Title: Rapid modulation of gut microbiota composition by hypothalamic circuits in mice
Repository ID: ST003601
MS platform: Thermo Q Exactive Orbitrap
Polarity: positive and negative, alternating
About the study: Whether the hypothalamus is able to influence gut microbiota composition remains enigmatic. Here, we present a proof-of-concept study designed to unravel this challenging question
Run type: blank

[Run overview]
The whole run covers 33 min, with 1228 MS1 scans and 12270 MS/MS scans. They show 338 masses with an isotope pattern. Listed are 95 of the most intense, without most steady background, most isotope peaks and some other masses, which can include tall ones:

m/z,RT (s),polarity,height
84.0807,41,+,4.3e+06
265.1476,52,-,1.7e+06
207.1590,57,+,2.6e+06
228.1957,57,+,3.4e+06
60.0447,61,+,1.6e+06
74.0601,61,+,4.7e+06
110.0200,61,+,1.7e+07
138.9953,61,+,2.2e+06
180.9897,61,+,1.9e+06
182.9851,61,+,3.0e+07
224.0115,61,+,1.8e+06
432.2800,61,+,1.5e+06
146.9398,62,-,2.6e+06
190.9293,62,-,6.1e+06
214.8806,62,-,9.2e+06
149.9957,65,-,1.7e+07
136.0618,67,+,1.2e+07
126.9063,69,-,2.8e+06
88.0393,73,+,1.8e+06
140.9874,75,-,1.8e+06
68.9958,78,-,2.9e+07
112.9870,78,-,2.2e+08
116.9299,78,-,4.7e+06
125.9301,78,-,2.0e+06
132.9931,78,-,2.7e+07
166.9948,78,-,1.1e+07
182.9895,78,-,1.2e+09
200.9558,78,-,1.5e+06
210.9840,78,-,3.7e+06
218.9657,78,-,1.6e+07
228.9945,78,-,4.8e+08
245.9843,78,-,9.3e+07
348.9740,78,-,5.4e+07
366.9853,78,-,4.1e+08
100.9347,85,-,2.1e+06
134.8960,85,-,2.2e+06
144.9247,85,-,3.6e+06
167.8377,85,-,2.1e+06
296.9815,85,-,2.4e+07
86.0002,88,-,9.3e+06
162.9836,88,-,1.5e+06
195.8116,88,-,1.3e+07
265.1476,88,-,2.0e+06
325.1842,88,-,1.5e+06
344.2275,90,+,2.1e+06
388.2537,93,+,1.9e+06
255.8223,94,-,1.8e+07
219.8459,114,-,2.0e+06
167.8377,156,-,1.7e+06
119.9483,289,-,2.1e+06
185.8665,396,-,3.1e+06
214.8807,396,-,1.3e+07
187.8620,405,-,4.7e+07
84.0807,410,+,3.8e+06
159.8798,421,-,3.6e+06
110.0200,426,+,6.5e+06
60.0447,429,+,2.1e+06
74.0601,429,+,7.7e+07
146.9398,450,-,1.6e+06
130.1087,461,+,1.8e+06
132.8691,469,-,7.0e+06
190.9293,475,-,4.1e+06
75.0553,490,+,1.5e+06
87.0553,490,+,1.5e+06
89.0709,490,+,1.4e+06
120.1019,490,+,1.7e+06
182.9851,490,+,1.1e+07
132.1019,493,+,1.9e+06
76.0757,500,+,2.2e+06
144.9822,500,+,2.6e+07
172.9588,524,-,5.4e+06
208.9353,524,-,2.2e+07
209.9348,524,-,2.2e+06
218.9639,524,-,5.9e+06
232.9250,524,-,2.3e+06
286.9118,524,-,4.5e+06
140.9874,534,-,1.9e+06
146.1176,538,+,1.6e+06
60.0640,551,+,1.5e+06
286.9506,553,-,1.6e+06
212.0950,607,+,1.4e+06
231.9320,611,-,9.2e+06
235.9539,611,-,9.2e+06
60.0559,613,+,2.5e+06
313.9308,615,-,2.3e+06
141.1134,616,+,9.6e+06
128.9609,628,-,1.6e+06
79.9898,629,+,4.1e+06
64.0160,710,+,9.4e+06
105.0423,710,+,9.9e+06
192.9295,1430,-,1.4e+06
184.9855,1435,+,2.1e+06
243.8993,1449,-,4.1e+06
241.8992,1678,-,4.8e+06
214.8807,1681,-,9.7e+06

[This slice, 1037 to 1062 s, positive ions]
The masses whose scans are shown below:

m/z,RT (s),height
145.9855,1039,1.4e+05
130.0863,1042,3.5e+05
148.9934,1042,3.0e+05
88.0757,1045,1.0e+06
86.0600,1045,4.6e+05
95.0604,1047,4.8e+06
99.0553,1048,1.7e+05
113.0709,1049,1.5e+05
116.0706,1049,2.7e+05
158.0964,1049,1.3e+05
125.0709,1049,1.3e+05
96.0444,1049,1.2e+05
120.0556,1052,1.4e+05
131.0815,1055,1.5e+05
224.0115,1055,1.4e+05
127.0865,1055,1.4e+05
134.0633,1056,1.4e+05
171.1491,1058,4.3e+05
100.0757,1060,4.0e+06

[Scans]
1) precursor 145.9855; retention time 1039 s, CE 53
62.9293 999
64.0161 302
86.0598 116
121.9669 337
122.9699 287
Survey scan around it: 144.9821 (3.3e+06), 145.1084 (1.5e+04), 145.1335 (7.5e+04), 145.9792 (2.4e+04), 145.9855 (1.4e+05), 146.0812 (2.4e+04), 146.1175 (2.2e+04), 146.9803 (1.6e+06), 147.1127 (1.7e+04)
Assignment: Likely inorganic or metal-containing ion.

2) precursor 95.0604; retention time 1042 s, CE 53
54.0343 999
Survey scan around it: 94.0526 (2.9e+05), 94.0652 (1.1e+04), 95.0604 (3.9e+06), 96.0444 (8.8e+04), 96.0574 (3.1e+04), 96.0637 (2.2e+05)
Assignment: Ion formula C5H7N2+; adduct and structure open.
Assigned peaks: 54.0343 = C3H4N+ (loss of C2H3N)

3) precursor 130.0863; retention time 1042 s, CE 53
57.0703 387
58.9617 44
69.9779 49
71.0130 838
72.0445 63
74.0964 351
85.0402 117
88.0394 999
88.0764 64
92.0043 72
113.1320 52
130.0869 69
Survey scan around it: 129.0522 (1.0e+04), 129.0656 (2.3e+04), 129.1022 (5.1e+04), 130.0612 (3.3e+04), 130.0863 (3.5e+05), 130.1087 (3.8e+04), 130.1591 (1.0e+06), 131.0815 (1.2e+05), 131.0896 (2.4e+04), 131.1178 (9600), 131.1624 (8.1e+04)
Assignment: C6H12NO2+; most likely C6H11NO2 as [M+H]+. No structure assigned.
Assigned peaks: 57.0703 = C4H9+ (loss of C2H3NO2) | 71.0130 = C3H3O2+ (loss of C3H9N) | 72.0445 = C3H6NO+ (loss of C3H6O) | 74.0964 = C4H12N+ (loss of C2O2) | 88.0394 = C3H6NO2+ (loss of C3H6) | 88.0764 = C4H10NO+ (loss of C2H2O) | 130.0869 = C6H12NO2+ precursor
Candidates for C6H11NO2 [M+H]+, with the chance of each: CC(C)NC(=O)C=CO (in silico) (9%) | 3-propoxyprop-2-enamide, CCCOC=CC(N)=O (3%) | 3-hydroxy-N-propylprop-2-enamide, CCCNC(=O)C=CO (3%) | not listed (85%)

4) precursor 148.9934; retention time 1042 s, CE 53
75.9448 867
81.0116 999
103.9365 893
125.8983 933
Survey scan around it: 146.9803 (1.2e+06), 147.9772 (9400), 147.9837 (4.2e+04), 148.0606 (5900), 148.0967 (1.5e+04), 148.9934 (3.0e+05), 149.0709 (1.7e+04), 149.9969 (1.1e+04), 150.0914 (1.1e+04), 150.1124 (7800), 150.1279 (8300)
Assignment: Likely inorganic or metal-containing ion.

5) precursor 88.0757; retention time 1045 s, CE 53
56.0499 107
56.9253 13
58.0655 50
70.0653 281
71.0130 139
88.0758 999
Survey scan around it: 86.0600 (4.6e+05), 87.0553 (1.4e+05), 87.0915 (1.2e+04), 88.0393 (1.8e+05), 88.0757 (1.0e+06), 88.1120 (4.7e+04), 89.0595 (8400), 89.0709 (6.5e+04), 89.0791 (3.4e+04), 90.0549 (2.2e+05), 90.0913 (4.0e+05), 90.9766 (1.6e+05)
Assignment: C4H10NO+; most likely C4H9NO as [M+H]+. No structure assigned.
Assigned peaks: 56.0499 = C3H6N+ (loss of CH4O) | 58.0655 = C3H8N+ (loss of CH2O) | 70.0653 = C4H8N+ (loss of H2O) | 88.0758 = C4H10NO+ precursor
Candidates for C4H9NO [M+H]+, with the chance of each: 2-(1-Aziridinyl)ethanol, OCCN1CC1 (29%) | Morpholine, C1COCCN1 (9%) | N-butan-2-ylidenehydroxylamine, CCC(C)=NO (8%) | butanal oxime, CCCC=NO (8%) | not listed (46%)

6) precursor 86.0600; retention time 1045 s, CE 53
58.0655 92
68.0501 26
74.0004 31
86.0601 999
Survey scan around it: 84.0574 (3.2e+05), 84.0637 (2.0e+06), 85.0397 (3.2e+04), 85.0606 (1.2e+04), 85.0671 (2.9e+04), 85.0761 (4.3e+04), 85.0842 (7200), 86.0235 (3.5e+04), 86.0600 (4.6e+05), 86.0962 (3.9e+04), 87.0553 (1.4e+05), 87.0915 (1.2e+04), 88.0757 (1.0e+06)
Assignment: Ion formula C4H8NO+; adduct and structure open.
Assigned peaks: 58.0655 = C3H8N+ (loss of CO) | 68.0501 = C4H6N+ (loss of H2O) | 86.0601 = C4H8NO+ precursor

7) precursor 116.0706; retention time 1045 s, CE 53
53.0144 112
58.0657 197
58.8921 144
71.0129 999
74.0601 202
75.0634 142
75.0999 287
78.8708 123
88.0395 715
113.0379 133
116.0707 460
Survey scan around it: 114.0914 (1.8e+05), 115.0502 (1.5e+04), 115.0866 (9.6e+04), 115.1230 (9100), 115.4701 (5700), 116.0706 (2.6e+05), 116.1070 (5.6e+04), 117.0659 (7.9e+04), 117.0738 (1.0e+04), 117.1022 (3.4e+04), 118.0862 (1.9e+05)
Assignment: C5H10NO2+; most likely C5H9NO2 as [M+H]+. No structure assigned.
Assigned peaks: 58.0657 = C3H8N+ (loss of C2H2O2) | 71.0129 = C3H3O2+ (loss of C2H7N) | 74.0601 = C3H8NO+ (loss of C2H2O) | 88.0395 = C3H6NO2+ (loss of C2H4) | 116.0707 = C5H10NO2+ precursor
Candidates for C5H9NO2 [M+H]+, with the chance of each: 3-ethoxyprop-2-enamide, CCOC=CC(N)=O (11%) | not listed (89%)

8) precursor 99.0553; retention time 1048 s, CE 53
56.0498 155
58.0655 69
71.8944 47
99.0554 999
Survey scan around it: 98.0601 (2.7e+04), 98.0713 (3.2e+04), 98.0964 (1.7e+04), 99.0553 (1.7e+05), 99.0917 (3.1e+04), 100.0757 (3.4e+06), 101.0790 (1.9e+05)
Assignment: C4H7N2O+; most likely C4H6N2O as [M+H]+. No structure assigned.
Assigned peaks: 56.0498 = C3H6N+ (loss of HNCO) | 99.0554 = C4H7N2O+ precursor

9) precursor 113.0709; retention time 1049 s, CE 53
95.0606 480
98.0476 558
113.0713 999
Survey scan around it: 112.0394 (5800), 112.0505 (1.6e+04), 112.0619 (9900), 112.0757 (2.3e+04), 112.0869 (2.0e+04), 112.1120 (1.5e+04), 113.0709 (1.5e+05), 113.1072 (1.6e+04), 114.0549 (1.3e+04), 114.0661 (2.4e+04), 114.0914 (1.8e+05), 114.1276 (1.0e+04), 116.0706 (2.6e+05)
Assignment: C5H9N2O+; most likely C5H8N2O as [M+H]+. No structure assigned.
Assigned peaks: 95.0606 = C5H7N2+ (loss of H2O) | 113.0713 = C5H9N2O+ precursor

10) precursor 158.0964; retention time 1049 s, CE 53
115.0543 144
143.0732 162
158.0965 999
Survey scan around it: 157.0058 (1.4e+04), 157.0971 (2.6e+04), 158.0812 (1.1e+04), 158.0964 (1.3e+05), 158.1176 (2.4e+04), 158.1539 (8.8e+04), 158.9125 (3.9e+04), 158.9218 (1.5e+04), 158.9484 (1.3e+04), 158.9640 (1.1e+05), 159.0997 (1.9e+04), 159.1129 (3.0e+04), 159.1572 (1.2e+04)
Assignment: Ion formula C11H12N+; adduct and structure open.
Assigned peaks: 115.0543 = C9H7+ (loss of C2H5N) | 143.0732 = C10H9N+• | 158.0965 = C11H12N+ precursor
Candidates, with the chance of each: 2,6-Dimethylquinoline, Cc1ccc2nc(C)ccc2c1 as [M+H]+ (7%) | Cc1ccc2ccccc2[n+]1C as [M]+ (5%) | not listed (88%)

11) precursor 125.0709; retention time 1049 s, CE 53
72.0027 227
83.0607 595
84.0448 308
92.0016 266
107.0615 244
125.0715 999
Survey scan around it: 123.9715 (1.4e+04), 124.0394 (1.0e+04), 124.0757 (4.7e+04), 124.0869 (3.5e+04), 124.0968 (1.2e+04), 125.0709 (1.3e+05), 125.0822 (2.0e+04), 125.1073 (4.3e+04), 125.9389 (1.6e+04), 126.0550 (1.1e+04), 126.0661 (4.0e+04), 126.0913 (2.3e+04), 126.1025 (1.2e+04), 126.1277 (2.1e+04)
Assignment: Ion formula C6H9N2O+; adduct and structure open.
Assigned peaks: 83.0607 = C4H7N2+ (loss of C2H2O) | 84.0448 = C4H6NO+ (loss of C2H3N) | 107.0615 = C6H7N2+ (loss of H2O) | 125.0715 = C6H9N2O+ precursor

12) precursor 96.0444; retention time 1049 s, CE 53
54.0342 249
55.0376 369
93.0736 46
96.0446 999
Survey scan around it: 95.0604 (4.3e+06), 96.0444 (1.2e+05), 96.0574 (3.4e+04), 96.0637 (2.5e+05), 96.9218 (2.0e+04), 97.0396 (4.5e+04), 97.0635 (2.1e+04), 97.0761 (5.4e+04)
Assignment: Tentative composition C5H6NO+. The spectrum may be mixed.

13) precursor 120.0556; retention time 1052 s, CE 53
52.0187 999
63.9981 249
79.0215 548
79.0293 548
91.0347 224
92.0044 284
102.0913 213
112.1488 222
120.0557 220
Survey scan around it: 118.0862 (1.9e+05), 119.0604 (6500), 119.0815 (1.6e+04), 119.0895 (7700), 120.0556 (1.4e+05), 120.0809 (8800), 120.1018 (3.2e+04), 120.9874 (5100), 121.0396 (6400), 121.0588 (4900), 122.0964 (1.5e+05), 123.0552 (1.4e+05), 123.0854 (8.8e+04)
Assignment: Ion formula C6H6N3+; adduct and structure open.

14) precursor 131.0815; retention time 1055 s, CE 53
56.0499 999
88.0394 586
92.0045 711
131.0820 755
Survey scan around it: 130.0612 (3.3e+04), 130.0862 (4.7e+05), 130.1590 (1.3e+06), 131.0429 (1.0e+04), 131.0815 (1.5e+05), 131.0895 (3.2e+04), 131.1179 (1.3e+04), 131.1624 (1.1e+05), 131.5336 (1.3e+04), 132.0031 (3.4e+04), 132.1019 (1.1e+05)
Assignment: C5H11N2O2+; most likely C5H10N2O2 as [M+H]+. No structure assigned. The spectrum may be mixed.
Assigned peaks: 56.0499 = C3H6N+ (loss of C2H5NO2) | 88.0394 = C3H6NO2+ (loss of C2H5N) | 131.0820 = C5H11N2O2+ precursor

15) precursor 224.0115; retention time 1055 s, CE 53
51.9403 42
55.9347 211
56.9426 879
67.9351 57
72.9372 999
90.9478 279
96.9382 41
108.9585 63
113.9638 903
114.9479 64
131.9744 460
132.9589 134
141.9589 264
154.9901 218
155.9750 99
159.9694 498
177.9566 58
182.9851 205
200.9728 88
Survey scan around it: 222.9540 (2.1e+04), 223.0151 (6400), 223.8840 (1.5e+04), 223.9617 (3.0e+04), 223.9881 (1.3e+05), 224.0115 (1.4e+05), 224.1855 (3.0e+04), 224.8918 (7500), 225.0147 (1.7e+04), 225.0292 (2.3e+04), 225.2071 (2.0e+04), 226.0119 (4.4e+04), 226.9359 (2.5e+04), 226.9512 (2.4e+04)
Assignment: Likely inorganic or metal-containing ion. The spectrum may be mixed.

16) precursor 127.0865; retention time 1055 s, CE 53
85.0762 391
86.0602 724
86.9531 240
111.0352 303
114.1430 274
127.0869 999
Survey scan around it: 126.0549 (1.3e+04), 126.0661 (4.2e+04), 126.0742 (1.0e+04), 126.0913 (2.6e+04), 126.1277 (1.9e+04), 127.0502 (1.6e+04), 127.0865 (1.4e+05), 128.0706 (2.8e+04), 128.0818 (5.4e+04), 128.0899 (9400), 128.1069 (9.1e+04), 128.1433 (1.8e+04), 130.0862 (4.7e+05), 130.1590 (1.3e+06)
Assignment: Ion formula C6H11N2O+; adduct and structure open.
Assigned peaks: 85.0762 = C4H9N2+ (loss of C2H2O) | 86.0602 = C4H8NO+ (loss of C2H3N) | 127.0869 = C6H11N2O+ precursor

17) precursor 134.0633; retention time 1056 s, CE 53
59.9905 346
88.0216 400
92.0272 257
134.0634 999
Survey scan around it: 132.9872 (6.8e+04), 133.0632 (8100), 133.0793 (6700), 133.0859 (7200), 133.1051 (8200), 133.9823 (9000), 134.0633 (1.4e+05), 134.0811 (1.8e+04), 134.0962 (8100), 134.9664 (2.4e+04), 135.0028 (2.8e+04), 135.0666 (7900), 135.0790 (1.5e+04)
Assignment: Ion formula C5H12NOS+; adduct and structure open.
Assigned peaks: 59.9905 = CH2NS+ (loss of C4H10O) | 88.0216 = C3H6NS+ (loss of C2H6O) | 134.0634 = C5H12NOS+ precursor
Candidates for C5H11NOS [M+H]+, with the chance of each: O-ethyl N-ethylcarbamothioate, CCNC(=S)OCC (18%) | N-methoxy-N-propan-2-ylmethanethioamide, CON(C=S)C(C)C (4%) | not listed (78%)

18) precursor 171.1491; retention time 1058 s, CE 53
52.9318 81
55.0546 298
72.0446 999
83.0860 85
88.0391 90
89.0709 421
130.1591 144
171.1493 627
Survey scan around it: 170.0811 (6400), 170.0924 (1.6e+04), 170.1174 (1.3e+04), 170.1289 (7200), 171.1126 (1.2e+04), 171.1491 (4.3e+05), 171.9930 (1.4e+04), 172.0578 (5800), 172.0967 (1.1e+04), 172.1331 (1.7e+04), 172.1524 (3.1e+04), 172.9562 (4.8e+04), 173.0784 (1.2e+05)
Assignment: C9H19N2O+; most likely C9H18N2O as [M+H]+. No structure assigned.
Assigned peaks: 55.0546 = C4H7+ | 72.0446 = C3H6NO+ (loss of C6H13N) | 83.0860 = C6H11+ (loss of C3H8N2O) | 89.0709 = C3H9N2O+ (loss of C6H10) | 171.1493 = C9H19N2O+ precursor
Candidates for C9H18N2O [M+H]+, with the chance of each: 3-Cyclohexyl-1,1-dimethylurea, CN(C)C(=O)NC1CCCCC1 (44%) | not listed (56%)

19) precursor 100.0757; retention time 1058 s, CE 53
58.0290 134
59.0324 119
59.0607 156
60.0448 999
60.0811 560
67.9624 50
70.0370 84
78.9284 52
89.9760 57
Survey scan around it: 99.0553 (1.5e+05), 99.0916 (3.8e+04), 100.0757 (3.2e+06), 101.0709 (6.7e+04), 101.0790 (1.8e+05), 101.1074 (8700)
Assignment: Ion formula C5H10NO+; adduct and structure open.
Assigned peaks: 58.0290 = C2H4NO+ (loss of C3H6) | 60.0448 = C2H6NO+ (loss of C3H4)

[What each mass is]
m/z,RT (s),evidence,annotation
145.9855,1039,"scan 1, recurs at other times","probably an inorganic or metal-containing ion (perhaps background, or a peak's tail)"
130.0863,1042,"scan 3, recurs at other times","probably C6H11NO2 [M+H]+ (perhaps background, or a peak's tail)"
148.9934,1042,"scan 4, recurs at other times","probably an inorganic or metal-containing ion (perhaps background, or a peak's tail)"
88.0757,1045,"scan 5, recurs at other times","probably C4H9NO [M+H]+ (perhaps background, or a peak's tail)"
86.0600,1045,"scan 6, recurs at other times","C4H8NO+ (perhaps background, or a peak's tail)"
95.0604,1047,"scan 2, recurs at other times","C5H7N2+ (perhaps background, or a peak's tail)"
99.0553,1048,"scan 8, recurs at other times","probably C4H6N2O [M+H]+ (perhaps background, or a peak's tail)"
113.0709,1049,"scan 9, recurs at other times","probably C5H8N2O [M+H]+ (perhaps background, or a peak's tail)"
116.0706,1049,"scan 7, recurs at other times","probably C5H9NO2 [M+H]+ (perhaps background, or a peak's tail)"
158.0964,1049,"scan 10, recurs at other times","C11H12N+ (perhaps background, or a peak's tail)"
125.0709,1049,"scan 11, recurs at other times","C6H9N2O+ (perhaps background, or a peak's tail)"
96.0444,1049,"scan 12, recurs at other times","tentatively C5H6NO+ (the spectrum may be mixed) (perhaps background, or a peak's tail)"
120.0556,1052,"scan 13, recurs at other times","probably C6H6N3+ (perhaps background, or a peak's tail)"
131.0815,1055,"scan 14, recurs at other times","probably C5H10N2O2 [M+H]+ (the spectrum may be mixed) (perhaps background, or a peak's tail)"
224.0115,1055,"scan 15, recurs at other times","probably an inorganic or metal-containing ion (perhaps background, or a peak's tail)"
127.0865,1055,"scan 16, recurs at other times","C6H11N2O+ (perhaps background, or a peak's tail)"
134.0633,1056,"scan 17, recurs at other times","C5H12NOS+ (perhaps background, or a peak's tail)"
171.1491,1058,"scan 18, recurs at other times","probably C9H18N2O [M+H]+ (perhaps background, or a peak's tail)"
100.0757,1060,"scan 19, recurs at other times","C5H10NO+ (perhaps background, or a peak's tail)"